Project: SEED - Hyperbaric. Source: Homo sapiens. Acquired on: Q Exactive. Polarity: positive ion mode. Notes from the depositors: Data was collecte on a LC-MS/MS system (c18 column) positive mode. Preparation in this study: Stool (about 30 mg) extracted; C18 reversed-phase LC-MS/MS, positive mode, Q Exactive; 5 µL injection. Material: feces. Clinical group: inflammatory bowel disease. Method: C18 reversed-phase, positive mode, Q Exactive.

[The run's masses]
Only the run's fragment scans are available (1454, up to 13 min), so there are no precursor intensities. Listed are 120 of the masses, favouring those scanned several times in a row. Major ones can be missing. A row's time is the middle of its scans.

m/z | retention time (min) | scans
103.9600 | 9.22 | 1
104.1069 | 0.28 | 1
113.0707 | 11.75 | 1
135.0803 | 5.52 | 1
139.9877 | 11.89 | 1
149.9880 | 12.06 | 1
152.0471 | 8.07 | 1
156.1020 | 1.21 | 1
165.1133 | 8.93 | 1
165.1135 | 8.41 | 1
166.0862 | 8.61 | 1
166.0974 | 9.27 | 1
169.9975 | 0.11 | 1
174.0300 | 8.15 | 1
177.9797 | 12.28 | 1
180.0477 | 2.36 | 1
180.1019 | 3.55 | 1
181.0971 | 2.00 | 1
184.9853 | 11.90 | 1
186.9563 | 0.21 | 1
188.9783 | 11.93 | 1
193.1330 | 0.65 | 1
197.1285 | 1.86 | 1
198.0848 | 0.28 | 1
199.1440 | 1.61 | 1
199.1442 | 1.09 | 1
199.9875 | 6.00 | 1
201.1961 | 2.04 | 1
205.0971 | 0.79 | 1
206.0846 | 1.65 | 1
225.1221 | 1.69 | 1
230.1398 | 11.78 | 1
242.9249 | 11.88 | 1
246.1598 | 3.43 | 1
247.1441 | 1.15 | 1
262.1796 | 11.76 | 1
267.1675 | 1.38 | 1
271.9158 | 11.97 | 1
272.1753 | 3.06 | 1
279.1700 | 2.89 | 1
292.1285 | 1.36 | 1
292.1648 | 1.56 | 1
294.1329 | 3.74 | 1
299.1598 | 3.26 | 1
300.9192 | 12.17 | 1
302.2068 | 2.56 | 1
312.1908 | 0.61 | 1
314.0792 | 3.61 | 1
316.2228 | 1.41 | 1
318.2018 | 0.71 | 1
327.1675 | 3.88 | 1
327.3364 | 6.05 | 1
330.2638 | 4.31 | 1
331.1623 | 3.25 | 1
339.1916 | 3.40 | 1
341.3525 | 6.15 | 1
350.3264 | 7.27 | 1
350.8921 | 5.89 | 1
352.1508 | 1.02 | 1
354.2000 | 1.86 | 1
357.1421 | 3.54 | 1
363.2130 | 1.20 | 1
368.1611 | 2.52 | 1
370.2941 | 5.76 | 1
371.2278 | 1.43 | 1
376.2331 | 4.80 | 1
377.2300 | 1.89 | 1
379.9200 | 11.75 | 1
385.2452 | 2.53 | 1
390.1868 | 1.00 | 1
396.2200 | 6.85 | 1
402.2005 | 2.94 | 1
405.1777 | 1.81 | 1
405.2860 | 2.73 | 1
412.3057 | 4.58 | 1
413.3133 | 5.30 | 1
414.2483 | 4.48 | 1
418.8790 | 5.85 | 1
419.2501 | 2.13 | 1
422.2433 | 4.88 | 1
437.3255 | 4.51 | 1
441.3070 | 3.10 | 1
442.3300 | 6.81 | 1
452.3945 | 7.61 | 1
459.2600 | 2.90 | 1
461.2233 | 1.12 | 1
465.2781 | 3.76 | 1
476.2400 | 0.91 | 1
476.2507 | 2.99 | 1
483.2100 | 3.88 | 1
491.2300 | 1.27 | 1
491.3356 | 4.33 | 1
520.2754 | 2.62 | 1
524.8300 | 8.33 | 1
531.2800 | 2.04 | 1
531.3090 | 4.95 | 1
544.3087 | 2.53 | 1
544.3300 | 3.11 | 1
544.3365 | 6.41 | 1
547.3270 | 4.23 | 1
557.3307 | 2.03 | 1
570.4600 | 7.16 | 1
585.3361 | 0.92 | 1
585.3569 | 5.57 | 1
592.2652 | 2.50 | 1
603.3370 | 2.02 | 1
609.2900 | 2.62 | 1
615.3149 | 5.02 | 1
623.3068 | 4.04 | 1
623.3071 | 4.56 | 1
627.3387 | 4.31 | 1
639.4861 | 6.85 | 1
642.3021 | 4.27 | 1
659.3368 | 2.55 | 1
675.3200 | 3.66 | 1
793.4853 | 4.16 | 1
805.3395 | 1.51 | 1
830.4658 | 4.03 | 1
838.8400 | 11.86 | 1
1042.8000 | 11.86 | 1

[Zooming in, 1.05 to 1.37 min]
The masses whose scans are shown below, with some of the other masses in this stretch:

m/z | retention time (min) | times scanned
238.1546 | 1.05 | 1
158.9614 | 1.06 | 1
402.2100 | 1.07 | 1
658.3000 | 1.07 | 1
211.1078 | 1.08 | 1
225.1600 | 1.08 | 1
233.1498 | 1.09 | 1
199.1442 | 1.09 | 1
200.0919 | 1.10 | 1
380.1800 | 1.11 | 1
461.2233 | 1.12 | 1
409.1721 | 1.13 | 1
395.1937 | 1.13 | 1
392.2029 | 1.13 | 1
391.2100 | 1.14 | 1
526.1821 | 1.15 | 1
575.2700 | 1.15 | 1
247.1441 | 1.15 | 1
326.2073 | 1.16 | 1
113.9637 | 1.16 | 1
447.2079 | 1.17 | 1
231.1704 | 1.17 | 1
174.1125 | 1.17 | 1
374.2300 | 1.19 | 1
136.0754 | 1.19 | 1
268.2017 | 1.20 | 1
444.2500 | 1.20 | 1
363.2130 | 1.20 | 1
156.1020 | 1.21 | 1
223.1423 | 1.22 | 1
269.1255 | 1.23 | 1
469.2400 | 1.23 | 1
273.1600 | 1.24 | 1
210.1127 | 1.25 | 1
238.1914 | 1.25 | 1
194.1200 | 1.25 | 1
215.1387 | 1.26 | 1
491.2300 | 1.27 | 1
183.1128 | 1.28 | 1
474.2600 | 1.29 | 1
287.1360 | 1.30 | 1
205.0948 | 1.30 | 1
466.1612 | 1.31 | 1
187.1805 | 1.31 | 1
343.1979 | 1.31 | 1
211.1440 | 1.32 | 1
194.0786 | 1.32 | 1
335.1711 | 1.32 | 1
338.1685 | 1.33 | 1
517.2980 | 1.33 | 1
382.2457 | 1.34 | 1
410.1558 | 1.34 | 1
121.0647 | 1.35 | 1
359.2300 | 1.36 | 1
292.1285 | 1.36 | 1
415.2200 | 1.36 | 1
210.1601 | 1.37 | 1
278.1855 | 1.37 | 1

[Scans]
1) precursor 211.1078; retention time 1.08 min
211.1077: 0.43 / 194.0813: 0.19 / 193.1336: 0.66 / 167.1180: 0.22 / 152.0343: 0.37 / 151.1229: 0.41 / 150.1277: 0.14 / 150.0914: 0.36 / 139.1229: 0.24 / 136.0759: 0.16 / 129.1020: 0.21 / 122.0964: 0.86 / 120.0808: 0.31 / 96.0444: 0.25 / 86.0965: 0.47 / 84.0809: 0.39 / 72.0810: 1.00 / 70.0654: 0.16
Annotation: Likely formula C10H14N2O3 ([M+H]+, ion C10H15N2O3+).
Annotated peaks: 70.0654: C4H8N+; 72.0810: C4H10N+; 84.0809: C5H10N+; 86.0965: C5H12N+; 96.0444: C5H6NO+; 120.0808: C8H10N+; 122.0964: C8H12N+; 129.1020: C6H13N2O+; 136.0759: C8H10NO+; 139.1229: C8H15N2+; 150.0914: C9H12NO+; 152.0343: C7H6NO3+; 167.1180: C9H15N2O+; 194.0813: C10H12NO3+; 211.1077: precursor
Ranked candidates for C10H14N2O3 [M+H]+: 0.12 NCCCCn1c(C=O)ccc1C(=O)O (in silico); 0.88 something else

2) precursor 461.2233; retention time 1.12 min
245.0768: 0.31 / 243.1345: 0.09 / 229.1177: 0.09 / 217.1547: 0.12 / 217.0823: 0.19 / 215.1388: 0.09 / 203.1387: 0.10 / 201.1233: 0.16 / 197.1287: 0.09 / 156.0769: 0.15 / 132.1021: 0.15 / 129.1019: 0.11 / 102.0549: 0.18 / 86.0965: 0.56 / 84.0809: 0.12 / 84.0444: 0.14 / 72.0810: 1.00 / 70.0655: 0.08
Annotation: Likely formula C19H32N4O9 ([M+H]+, ion C19H33N4O9+).
Annotated peaks: 70.0655: C4H8N+; 72.0810: C4H10N+; 84.0444: C4H6NO+; 84.0809: C5H10N+; 86.0965: C5H12N+; 102.0549: C4H8NO2+; 129.1019: C6H13N2O+; 132.1021: C6H14NO2+; 156.0769: C6H10N3O2+; 197.1287: C10H17N2O2+; 201.1233: C9H17N2O3+; 203.1387: C9H19N2O3+; 215.1388: C10H19N2O3+; 217.0823: C8H13N2O5+; 217.1547: C10H21N2O3+; 229.1177: C10H17N2O4+; 243.1345: C11H19N2O4+; 245.0768: C9H13N2O6+

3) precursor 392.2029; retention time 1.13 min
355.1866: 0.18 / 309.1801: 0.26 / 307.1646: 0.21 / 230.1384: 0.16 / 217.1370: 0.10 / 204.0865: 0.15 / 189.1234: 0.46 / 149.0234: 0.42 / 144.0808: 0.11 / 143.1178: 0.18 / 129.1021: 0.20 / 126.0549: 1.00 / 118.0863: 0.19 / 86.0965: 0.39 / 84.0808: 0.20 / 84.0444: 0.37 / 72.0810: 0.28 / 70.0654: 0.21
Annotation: Ion formula probably C16H30N3O8+.
Annotated peaks: 70.0654: C4H8N+; 72.0810: C4H10N+; 84.0444: C4H6NO+; 84.0808: C5H10N+; 86.0965: C5H12N+; 118.0863: C5H12NO2+; 126.0549: C6H8NO2+; 129.1021: C6H13N2O+; 143.1178: C7H15N2O+; 144.0808: C10H10N+; 149.0234: C8H5O3+; 189.1234: C8H17N2O3+; 204.0865: C8H14NO5+; 230.1384: C11H20NO4+
Ranked candidates for C16H29N3O8 [M+H]+: 0.32 CC(=O)NC1C(NC(=O)CC(N)C(=O)OC(C)(C)C)OC(CO)C(O)C1O; 0.68 something else

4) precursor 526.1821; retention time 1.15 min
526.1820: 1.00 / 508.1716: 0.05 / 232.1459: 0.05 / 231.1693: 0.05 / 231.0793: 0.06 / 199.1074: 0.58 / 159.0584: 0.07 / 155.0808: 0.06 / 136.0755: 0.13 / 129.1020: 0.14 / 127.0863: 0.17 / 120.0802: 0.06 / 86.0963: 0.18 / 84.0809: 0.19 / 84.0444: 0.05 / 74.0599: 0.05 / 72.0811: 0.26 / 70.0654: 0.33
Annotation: Formula candidates: C26H28N3O9+, score 0.56. If right, neutral C26H27N3O9, [M+H]+. Assuming C26H28N3O9+: peaks explained: 508.1716 C26H26N3O8+, 199.1074 C9H15N2O3+, 155.0808 C7H11N2O2+, 136.0755 C8H10NO+, 129.1020 C6H13N2O+, 127.0863 C6H11N2O+, 120.0802 C8H10N+, 86.0963 C5H12N+, 84.0809 C5H10N+, 84.0444 C4H6NO+, 74.0599 C3H8NO+, 72.0811 C4H10N+, 70.0654 C4H8N+. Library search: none.

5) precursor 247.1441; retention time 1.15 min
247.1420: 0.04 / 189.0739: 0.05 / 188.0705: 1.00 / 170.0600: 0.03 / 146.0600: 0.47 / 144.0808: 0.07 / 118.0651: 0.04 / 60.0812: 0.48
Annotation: Neutral formula C14H18N2O2 ([M+H]+); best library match Hypaphorine, SMILES C[N+](C)(C)C(Cc1c[nH]c2ccccc12)C(=O)[O-]. Stereochemistry is not determined. Compound class: Carboxylic acids and derivatives.
Annotated peaks: 60.0812: C3H10N+ protonated trimethylamine; 118.0651: C8H8N+ (piece *c1c[nH]c2ccccc12); 144.0808: C10H10N+; 146.0600: C9H8NO+; 170.0600: C11H8NO+; 188.0705: C11H10NO2+; 247.1420: precursor

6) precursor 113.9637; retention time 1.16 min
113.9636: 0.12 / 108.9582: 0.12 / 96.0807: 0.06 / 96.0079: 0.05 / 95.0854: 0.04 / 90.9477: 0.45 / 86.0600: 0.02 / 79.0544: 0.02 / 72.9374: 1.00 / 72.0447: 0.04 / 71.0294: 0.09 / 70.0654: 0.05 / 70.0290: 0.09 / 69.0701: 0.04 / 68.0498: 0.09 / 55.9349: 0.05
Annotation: Reads as iron adduct ion (FeC2H4NO+).

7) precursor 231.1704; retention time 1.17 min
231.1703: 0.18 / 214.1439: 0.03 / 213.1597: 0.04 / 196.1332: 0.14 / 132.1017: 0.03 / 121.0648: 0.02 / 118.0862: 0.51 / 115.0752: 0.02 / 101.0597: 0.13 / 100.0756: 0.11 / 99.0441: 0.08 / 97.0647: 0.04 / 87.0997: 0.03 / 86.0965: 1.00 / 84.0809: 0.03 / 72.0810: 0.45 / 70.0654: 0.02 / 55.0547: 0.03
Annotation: The ion is C11H23N2O3+. Class: Carboxylic acids and derivatives.
Annotated peaks: 72.0810: C4H10N+; 86.0965: C5H12N+; 99.0441: C5H7O2+; 100.0756: C5H10NO+; 101.0597: C5H9O2+; 118.0862: C5H12NO2+; 196.1332: C11H18NO2+; 231.1703: precursor

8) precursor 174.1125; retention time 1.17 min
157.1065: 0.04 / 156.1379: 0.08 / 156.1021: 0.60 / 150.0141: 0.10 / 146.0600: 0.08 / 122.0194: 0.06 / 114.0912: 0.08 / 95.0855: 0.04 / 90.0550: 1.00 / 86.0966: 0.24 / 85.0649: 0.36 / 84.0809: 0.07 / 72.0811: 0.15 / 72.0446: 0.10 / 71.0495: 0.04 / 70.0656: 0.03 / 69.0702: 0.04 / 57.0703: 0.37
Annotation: Likely formula C8H15NO3 ([M+H]+, ion C8H16NO3+). Class: Carboxylic acids and derivatives.
Annotated peaks: 57.0703: C4H9+; 69.0702: C5H9+; 72.0446: C3H6NO+; 72.0811: C4H10N+; 84.0809: C5H10N+; 85.0649: C5H9O+; 86.0966: C5H12N+; 90.0550: C3H8NO2+; 114.0912: C6H12NO+; 156.1021: C8H14NO2+

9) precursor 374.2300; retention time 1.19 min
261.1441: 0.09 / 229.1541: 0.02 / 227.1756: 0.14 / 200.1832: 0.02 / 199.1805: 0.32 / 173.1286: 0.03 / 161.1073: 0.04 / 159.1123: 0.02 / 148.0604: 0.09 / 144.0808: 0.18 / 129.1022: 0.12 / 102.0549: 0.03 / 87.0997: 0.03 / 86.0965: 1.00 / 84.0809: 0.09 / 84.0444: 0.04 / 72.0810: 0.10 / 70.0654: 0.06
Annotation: [M+H]+ of C17H31N3O6; a weak lead is Ile-Ile-Glu, CCC(C)C(N)C(=O)NC(C(=O)NC(CCC(=O)O)C(=O)O)C(C)CC or something close to it.
Annotated peaks: 70.0654: C4H8N+; 72.0810: C4H10N+; 84.0444: C4H6NO+; 84.0809: C5H10N+; 86.0965: C5H12N+; 129.1022: C6H13N2O+; 144.0808: C10H10N+; 148.0604: C5H10NO4+; 199.1805: C11H23N2O+; 227.1756: C12H23N2O2+; 261.1441: C11H21N2O5+
Ranked candidates for C17H31N3O6 [M+H]+: 0.16 Ile-Ile-Glu, CCC(C)C(N)C(=O)NC(C(=O)NC(CCC(=O)O)C(=O)O)C(C)CC; 0.10 Leu-Leu-Glu, CC(C)CC(N)C(=O)NC(CC(C)C)C(=O)NC(CCC(=O)O)C(=O)O; 0.07 Ile-Leu-Glu, CCC(C)C(N)C(=O)NC(CC(C)C)C(=O)NC(CCC(=O)O)C(=O)O; 0.05 Leu-Ile-Glu, CCC(C)C(NC(=O)C(N)CC(C)C)C(=O)NC(CCC(=O)O)C(=O)O; 0.62 something else

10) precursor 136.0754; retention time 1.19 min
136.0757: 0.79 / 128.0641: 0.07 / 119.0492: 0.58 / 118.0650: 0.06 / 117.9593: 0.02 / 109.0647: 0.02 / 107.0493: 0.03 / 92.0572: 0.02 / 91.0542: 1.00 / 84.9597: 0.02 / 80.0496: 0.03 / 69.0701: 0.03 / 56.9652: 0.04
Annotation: The ion is C8H10NO+.
Annotated peaks: 91.0542: C7H7+; 118.0650: C8H8N+; 119.0492: C8H7O+; 136.0757: precursor

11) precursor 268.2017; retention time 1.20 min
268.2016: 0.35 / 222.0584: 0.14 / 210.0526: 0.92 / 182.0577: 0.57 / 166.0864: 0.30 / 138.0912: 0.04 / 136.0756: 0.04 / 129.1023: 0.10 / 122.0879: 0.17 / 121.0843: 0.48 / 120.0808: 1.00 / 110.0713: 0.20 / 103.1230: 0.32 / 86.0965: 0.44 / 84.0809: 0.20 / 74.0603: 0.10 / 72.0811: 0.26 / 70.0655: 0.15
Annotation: Fragments with one fitting formula: 129.1023 C6H13N2O+, 120.0808 C8H10N+, 110.0713 C5H8N3+, 103.1230 C5H15N2+, 86.0965 C5H12N+, 84.0809 C5H10N+, 74.0603 C3H8NO+, 72.0811 C4H10N+, 70.0655 C4H8N+. Formula: undetermined. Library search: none.

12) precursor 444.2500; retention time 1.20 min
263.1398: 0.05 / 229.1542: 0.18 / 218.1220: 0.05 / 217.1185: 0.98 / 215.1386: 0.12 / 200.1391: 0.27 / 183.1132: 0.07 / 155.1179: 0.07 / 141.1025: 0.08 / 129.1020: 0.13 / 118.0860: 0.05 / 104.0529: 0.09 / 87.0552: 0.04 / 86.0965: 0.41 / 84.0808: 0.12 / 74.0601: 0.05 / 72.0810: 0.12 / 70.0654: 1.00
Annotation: Fragments with one fitting formula: 155.1179 C8H15N2O+, 141.1025 C7H13N2O+, 118.0860 C5H12NO2+, 86.0965 C5H12N+, 84.0808 C5H10N+, 72.0810 C4H10N+, 70.0654 C4H8N+. Formula candidates: C24H34N3O5+, score 0.19. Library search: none.

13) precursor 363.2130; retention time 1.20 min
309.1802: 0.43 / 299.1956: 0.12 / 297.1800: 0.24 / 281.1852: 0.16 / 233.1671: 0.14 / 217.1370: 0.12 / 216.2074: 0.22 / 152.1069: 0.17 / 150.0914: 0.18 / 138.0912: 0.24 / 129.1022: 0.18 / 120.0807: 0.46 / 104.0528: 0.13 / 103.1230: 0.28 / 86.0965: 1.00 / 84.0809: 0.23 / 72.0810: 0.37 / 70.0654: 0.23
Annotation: Fragments with one fitting formula: 152.1069 C9H14NO+, 150.0914 C9H12NO+, 138.0912 C8H12NO+, 129.1022 C6H13N2O+, 120.0807 C8H10N+, 103.1230 C5H15N2+, 86.0965 C5H12N+, 84.0809 C5H10N+, 72.0810 C4H10N+, 70.0654 C4H8N+. Formula candidates: C17H35N2O2S2+, score 0.11. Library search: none.

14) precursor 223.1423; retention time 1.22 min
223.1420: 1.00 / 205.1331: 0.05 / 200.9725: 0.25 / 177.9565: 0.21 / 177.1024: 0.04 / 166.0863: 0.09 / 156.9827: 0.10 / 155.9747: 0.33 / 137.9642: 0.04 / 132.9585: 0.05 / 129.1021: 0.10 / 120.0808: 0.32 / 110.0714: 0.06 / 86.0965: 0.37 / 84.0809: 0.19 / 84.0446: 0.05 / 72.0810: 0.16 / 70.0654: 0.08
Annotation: Ion formula probably C10H20N2NaO2+. This ion alone may not settle the call.

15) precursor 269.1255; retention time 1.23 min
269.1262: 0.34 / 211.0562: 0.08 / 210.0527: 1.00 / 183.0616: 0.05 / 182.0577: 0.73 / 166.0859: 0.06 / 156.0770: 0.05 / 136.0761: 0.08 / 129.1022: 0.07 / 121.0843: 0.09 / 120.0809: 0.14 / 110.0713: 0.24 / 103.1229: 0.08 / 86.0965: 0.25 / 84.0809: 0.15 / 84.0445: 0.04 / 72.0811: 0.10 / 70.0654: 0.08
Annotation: Appears at about the same time as scan 5, and together they fit one molecule, C14H18N2O2, as [M+H]+ there and [M+Na]+ here. The ion is then C14H18N2NaO2+.
Annotated peaks: 70.0654: C4H8N+; 72.0811: C4H10N+; 84.0445: C4H6NO+; 84.0809: C5H10N+; 86.0965: C5H12N+; 120.0809: C8H10N+; 129.1022: C6H13N2O+; 136.0761: C8H10NO+; 166.0859: C9H12NO2+; 182.0577: C10H9NNaO+; 210.0527: C11H9NNaO2+; 269.1262: precursor

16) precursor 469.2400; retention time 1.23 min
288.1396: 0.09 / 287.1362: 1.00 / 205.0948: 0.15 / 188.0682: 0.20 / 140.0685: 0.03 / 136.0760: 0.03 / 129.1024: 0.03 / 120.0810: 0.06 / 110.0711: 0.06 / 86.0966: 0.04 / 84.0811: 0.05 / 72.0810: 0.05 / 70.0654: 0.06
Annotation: Ion formula probably C20H33N6O7+. The call may need more than this one scan.
Annotated peaks: 70.0654: C4H8N+; 72.0810: C4H10N+; 84.0811: C5H10N+; 86.0966: C5H12N+; 110.0711: C5H8N3+; 120.0810: C8H10N+

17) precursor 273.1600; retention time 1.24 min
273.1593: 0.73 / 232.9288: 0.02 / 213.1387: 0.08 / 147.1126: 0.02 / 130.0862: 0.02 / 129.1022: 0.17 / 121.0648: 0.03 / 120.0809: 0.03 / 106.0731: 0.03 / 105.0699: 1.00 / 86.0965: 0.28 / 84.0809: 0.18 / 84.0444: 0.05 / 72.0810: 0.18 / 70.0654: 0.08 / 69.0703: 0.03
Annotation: Ion formula probably C16H21N2O2+.
Annotated peaks: 70.0654: C4H8N+; 72.0810: C4H10N+; 84.0444: C4H6NO+; 84.0809: C5H10N+; 86.0965: C5H12N+; 105.0699: C8H9+; 129.1022: C6H13N2O+; 213.1387: C14H17N2+; 273.1593: precursor

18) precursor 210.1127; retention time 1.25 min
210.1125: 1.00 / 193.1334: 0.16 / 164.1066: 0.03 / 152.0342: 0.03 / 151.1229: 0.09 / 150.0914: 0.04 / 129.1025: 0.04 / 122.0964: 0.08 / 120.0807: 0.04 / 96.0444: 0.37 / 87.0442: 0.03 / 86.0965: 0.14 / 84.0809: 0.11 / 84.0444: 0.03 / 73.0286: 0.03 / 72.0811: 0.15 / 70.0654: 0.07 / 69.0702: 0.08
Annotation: Ion formula probably C11H16NO3+.
Annotated peaks: 69.0702: C5H9+; 70.0654: C4H8N+; 72.0811: C4H10N+; 73.0286: C3H5O2+; 84.0444: C4H6NO+; 84.0809: C5H10N+; 86.0965: C5H12N+; 87.0442: C4H7O2+; 96.0444: C5H6NO+; 120.0807: C8H10N+; 122.0964: C8H12N+; 150.0914: C9H12NO+; 152.0342: C7H6NO3+; 164.1066: C10H14NO+; 210.1125: precursor
Ranked candidates for C11H16NO3 [M]+: 0.10 O=C(O)CCCCC[n+]1cccc(O)c1 (in silico); 0.90 something else

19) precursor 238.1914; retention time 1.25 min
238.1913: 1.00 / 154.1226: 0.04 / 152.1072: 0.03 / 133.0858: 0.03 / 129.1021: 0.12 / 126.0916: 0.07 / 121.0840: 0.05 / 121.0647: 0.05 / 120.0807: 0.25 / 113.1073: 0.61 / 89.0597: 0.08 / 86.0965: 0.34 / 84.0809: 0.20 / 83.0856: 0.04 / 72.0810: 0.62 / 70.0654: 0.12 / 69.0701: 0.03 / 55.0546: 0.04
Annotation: Ion formula probably C13H24N3O+.
Annotated peaks: 55.0546: C4H7+; 69.0701: C5H9+; 70.0654: C4H8N+; 72.0810: C4H10N+; 83.0856: C6H11+; 84.0809: C5H10N+; 86.0965: C5H12N+; 113.1073: C6H13N2+; 120.0807: C8H10N+; 121.0647: C8H9O+; 126.0916: C7H12NO+; 129.1021: C6H13N2O+; 152.1072: C9H14NO+; 154.1226: C9H16NO+; 238.1913: precursor

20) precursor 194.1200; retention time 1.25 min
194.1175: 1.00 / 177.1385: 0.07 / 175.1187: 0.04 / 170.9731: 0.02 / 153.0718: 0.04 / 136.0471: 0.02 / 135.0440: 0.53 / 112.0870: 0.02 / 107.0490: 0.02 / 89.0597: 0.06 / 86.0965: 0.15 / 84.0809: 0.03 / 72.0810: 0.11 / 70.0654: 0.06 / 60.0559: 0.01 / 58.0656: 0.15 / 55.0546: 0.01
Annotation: Likely formula C11H15NO2 ([M+H]+, ion C11H16NO2+).
Annotated peaks: 58.0656: C3H8N+; 70.0654: C4H8N+; 72.0810: C4H10N+; 84.0809: C5H10N+; 86.0965: C5H12N+; 107.0490: C7H7O+; 135.0440: C8H7O2+; 194.1175: precursor

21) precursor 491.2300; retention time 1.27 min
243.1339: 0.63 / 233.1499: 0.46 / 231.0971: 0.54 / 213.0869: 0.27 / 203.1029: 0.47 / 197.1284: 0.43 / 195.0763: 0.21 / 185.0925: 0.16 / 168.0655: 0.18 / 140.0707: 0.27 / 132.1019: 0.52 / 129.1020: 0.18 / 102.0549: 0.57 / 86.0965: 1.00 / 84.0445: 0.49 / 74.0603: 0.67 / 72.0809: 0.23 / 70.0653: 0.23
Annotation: Fragments with one fitting formula: 168.0655 C8H10NO3+, 140.0707 C7H10NO2+, 132.1019 C6H14NO2+, 129.1020 C6H13N2O+, 102.0549 C4H8NO2+, 86.0965 C5H12N+, 84.0445 C4H6NO+, 74.0603 C3H8NO+, 72.0809 C4H10N+, 70.0653 C4H8N+. Formula: undetermined. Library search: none.

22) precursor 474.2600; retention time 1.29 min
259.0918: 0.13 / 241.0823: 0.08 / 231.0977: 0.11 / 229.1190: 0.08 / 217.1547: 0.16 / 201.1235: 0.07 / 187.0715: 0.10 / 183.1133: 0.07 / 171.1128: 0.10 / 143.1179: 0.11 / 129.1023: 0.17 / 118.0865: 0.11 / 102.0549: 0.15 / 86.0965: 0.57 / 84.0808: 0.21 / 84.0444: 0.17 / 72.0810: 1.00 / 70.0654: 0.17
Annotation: Fragments with one fitting formula: 171.1128 C8H15N2O2+, 143.1179 C7H15N2O+, 129.1023 C6H13N2O+, 118.0865 C5H12NO2+, 102.0549 C4H8NO2+, 86.0965 C5H12N+, 84.0808 C5H10N+, 84.0444 C4H6NO+, 72.0810 C4H10N+, 70.0654 C4H8N+. Formula candidates: C25H36N3O6+, score 0.44. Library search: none.

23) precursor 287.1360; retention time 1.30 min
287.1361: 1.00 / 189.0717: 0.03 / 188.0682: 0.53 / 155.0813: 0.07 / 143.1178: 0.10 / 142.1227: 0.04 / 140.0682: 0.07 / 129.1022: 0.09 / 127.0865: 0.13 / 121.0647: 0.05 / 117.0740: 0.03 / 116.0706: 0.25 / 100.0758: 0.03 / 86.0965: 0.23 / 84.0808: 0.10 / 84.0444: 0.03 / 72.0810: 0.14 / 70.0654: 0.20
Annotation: Ion formula probably C14H20N2NaO3+. The call may need more than this one scan.
Annotated peaks: 70.0654: C4H8N+; 72.0810: C4H10N+; 84.0444: C4H6NO+; 84.0808: C5H10N+; 86.0965: C5H12N+; 100.0758: C5H10NO+; 116.0706: C5H10NO2+; 121.0647: C8H9O+; 127.0865: C6H11N2O+; 129.1022: C6H13N2O+; 140.0682: C5H11NNaO2+; 142.1227: C8H16NO+; 143.1178: C7H15N2O+; 155.0813: C7H11N2O2+; 188.0682: C9H11NNaO2+; 287.1361: precursor

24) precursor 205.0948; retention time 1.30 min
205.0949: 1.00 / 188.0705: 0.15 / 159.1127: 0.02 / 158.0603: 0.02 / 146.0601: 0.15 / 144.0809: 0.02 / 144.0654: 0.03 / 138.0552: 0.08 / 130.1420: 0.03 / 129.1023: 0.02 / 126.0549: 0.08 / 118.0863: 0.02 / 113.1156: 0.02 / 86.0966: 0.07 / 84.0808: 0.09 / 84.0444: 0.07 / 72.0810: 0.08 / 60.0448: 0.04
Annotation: The ion is C9H14N2NaO2+. This ion alone may not settle the call.
Annotated peaks: 60.0448: C2H6NO+; 72.0810: C4H10N+; 84.0444: C4H6NO+; 84.0808: C5H10N+; 86.0966: C5H12N+; 118.0863: C5H12NO2+; 126.0549: C6H8NO2+; 129.1023: C6H13N2O+; 138.0552: C7H8NO2+; 144.0654: C7H9N2Na+•; 146.0601: C9H8NO+; 205.0949: precursor

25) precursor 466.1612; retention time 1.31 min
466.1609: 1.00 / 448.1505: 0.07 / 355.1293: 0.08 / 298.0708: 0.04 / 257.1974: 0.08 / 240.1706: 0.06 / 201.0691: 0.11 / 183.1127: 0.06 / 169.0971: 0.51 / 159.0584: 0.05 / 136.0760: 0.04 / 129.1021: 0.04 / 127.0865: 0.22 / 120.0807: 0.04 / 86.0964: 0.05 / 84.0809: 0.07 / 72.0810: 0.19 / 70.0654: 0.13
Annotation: Losses from the precursor: H2O to 448.1505. Formula candidates: C24H24N3O7+, score 0.59; C25H28N3O2S2+, score 0.18; C16H30N5O7P2+, score 0.17. If right, neutral C24H23N3O7, [M+H]+. Assuming C24H24N3O7+: peaks explained: 448.1505 C24H22N3O6+, 355.1293 C19H19N2O5+, 298.0708 C16H12NO5+, 201.0691 C16H9+, 183.1127 C9H15N2O2+, 169.0971 C8H13N2O2+, 136.0760 C8H10NO+, 129.1021 C6H13N2O+, 127.0865 C6H11N2O+, 120.0807 C8H10N+, 86.0964 C5H12N+, 84.0809 C5H10N+, 72.0810 C4H10N+, 70.0654 C4H8N+. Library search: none.

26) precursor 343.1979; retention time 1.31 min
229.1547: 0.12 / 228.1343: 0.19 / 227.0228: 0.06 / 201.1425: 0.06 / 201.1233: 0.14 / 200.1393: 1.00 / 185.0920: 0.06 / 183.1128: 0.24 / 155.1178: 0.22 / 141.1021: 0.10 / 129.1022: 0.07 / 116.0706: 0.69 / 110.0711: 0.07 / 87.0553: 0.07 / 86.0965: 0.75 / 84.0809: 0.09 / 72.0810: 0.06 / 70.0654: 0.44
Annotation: Likely formula C15H26N4O5 ([M+H]+, ion C15H27N4O5+). Class: Carboxylic acids and derivatives.
Annotated peaks: 70.0654: C4H8N+; 72.0810: C4H10N+; 84.0809: C5H10N+; 86.0965: C5H12N+; 87.0553: C3H7N2O+; 110.0711: C5H8N3+; 116.0706: C5H10NO2+; 129.1022: C6H13N2O+; 141.1021: C7H13N2O+; 155.1178: C8H15N2O+; 183.1128: C9H15N2O2+; 185.0920: C8H13N2O3+; 200.1393: C9H18N3O2+; 201.1233: C9H17N2O3+; 228.1343: C10H18N3O3+; 229.1547: C11H21N2O3+
Ranked candidates for C15H26N4O5 [M+H]+: 0.12 Asn-Ile-Pro, CCC(C)C(NC(=O)C(N)CC(N)=O)C(=O)N1CCCC1C(=O)O; 0.06 Asn-Leu-Pro, CC(C)CC(NC(=O)C(N)CC(N)=O)C(=O)N1CCCC1C(=O)O; 0.82 something else

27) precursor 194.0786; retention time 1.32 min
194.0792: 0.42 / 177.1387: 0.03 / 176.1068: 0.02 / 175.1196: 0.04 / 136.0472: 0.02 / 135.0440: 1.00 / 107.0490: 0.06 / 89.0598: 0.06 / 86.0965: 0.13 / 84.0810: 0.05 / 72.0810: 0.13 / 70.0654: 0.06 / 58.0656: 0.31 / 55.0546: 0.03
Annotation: Likely formula C8H13NO3 ([M+Na]+, ion C8H13NNaO3+). This ion alone may not settle the call.
Annotated peaks: 58.0656: C3H8N+; 70.0654: C4H8N+; 72.0810: C4H10N+; 84.0810: C5H10N+; 86.0965: C5H12N+; 89.0598: C4H9O2+; 107.0490: C7H7O+; 135.0440: C8H7O2+; 194.0792: precursor

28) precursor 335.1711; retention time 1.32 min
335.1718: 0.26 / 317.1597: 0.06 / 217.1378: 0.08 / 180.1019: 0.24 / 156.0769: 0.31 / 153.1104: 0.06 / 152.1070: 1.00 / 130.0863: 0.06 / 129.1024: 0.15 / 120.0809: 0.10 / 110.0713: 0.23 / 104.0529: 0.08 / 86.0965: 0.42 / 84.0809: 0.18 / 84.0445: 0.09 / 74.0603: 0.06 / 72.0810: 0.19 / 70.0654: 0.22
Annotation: Likely formula C16H22N4O4 ([M+H]+, ion C16H23N4O4+). Class: Carboxylic acids and derivatives.
Annotated peaks: 70.0654: C4H8N+; 72.0810: C4H10N+; 74.0603: C3H8NO+; 84.0445: C4H6NO+; 84.0809: C5H10N+; 86.0965: C5H12N+; 110.0713: C5H8N3+; 120.0809: C8H10N+; 129.1024: C6H13N2O+; 130.0863: C6H12NO2+; 152.1070: C9H14NO+; 156.0769: C6H10N3O2+; 180.1019: C10H14NO2+; 317.1597: C16H21N4O3+; 335.1718: precursor
Ranked candidates for C16H22N4O4 [M+H]+: 0.10 CCC=CC(=O)N1CCCC1C(=O)NC(Cc1cnc[nH]1)C(=O)O (in silico); 0.90 something else

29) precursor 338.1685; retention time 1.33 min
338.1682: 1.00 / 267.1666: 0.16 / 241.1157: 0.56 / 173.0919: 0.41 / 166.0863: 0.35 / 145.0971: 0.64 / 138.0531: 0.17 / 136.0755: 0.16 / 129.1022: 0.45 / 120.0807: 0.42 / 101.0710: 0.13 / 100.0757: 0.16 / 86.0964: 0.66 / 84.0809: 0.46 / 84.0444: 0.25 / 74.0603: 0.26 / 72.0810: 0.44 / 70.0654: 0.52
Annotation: Likely formula C14H25N3O5 ([M+Na]+, ion C14H25N3NaO5+). This ion alone may not settle the call.
Annotated peaks: 70.0654: C4H8N+; 72.0810: C4H10N+; 74.0603: C3H8NO+; 84.0444: C4H6NO+; 84.0809: C5H10N+; 86.0964: C5H12N+; 100.0757: C5H10NO+; 101.0710: C4H9N2O+; 120.0807: C8H10N+; 129.1022: C6H13N2O+; 136.0755: C8H10NO+; 138.0531: C5H9NNaO2+; 145.0971: C6H13N2O2+; 166.0863: C9H12NO2+; 173.0919: C7H13N2O3+; 241.1157: C9H18N2NaO4+; 338.1682: precursor

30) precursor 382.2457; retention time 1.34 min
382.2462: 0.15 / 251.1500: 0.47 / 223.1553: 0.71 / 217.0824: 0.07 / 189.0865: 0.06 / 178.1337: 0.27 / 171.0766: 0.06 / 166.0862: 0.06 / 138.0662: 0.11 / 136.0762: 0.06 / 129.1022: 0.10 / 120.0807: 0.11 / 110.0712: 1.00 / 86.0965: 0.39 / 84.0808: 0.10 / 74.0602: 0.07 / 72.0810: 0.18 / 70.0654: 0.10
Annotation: [M+H]+ of C18H31N5O4; a weak lead is CCC(C)C(NC(=O)C(Cc1cnc[nH]1)NC(=O)C(N)CC(C)C)C(=O)O or something close to it. Class: Polypeptides.
Annotated peaks: 70.0654: C4H8N+; 72.0810: C4H10N+; 74.0602: C3H8NO+; 84.0808: C5H10N+; 86.0965: C5H12N+; 110.0712: C5H8N3+; 120.0807: C8H10N+; 129.1022: C6H13N2O+; 136.0762: C8H10NO+; 138.0662: C6H8N3O+; 166.0862: C9H12NO2+; 171.0766: C7H11N2O3+; 178.1337: C10H16N3+; 189.0865: C7H13N2O4+; 223.1553: C11H19N4O+; 251.1500: C12H19N4O2+; 382.2462: precursor

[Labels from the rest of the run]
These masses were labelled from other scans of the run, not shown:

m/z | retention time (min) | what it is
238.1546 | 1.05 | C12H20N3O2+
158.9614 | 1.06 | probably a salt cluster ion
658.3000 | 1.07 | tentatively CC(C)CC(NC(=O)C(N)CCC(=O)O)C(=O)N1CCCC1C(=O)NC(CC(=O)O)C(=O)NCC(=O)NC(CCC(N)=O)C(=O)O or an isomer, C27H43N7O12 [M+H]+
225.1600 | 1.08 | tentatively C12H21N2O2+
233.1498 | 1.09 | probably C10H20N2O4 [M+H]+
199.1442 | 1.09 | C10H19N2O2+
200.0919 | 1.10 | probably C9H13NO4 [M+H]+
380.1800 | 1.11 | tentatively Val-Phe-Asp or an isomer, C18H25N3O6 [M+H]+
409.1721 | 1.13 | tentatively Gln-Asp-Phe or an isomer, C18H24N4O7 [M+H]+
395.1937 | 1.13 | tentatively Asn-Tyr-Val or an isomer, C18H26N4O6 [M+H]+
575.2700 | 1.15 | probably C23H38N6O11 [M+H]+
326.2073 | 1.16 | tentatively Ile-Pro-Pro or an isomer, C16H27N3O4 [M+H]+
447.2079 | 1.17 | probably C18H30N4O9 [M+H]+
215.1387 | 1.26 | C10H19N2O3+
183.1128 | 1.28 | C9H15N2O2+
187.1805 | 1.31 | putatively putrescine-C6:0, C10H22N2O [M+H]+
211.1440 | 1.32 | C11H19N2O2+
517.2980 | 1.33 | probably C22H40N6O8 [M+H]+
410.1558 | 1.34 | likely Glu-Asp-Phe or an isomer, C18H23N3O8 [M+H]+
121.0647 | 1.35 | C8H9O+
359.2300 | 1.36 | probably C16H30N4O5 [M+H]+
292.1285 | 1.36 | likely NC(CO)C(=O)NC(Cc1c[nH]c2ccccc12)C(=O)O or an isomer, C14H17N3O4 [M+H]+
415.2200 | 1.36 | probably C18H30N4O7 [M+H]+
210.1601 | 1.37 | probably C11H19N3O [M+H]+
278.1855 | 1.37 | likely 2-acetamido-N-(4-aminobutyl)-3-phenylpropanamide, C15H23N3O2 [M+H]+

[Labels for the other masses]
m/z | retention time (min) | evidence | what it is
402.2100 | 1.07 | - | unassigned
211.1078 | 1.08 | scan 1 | probably C10H14N2O3 [M+H]+
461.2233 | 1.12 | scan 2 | probably C19H32N4O9 [M+H]+
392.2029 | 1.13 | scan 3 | tentatively C16H30N3O8+
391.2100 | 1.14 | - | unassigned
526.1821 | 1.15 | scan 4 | unassigned
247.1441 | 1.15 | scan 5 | putatively Hypaphorine, C14H18N2O2 [M+H]+
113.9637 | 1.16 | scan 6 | probably an iron adduct ion
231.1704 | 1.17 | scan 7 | C11H23N2O3+
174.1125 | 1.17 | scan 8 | probably C8H15NO3 [M+H]+
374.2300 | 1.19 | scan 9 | tentatively Ile-Ile-Glu or an isomer, C17H31N3O6 [M+H]+
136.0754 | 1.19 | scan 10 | C8H10NO+
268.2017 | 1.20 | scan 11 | unassigned
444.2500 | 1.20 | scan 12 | unassigned
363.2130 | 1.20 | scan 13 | unassigned
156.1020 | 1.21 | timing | probably [M+H-H2O]+ of the molecule that gives 174.1125 (C8H15NO3)
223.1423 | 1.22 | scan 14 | tentatively C10H20N2NaO2+
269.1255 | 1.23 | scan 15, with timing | probably [M+Na]+ of the molecule that gives 247.1441 (putatively Hypaphorine)
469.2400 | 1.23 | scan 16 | tentatively C20H33N6O7+
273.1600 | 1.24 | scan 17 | tentatively C16H21N2O2+
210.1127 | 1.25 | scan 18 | tentatively C11H16NO3+
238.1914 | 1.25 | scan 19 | tentatively C13H24N3O+
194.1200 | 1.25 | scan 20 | probably C11H15NO2 [M+H]+
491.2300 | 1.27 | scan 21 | unassigned
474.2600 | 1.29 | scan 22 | unassigned
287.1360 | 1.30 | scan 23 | tentatively C14H20N2NaO3+
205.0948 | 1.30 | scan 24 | probably C9H14N2NaO2+
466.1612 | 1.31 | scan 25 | unassigned
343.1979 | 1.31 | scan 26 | probably C15H26N4O5 [M+H]+
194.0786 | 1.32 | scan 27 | probably C8H13NO3 [M+Na]+
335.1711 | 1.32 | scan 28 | probably C16H22N4O4 [M+H]+
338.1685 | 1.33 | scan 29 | probably C14H25N3O5 [M+Na]+
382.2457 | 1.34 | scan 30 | tentatively CCC(C)C(NC(=O)C(Cc1cnc[nH]1)NC(=O)C(N)CC(C)C)C(=O)O or an isomer, C18H31N5O4 [M+H]+

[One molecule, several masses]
- At 1.15 min, 2 masses probably come from one molecule, putatively Hypaphorine (C14H18N2O2): 247.1441 [M+H]+ and 269.1255 [M+Na]+.
- At 1.17 min, 2 masses probably come from one molecule, C8H15NO3: 174.1125 [M+H]+ and 156.1020 [M+H-H2O]+.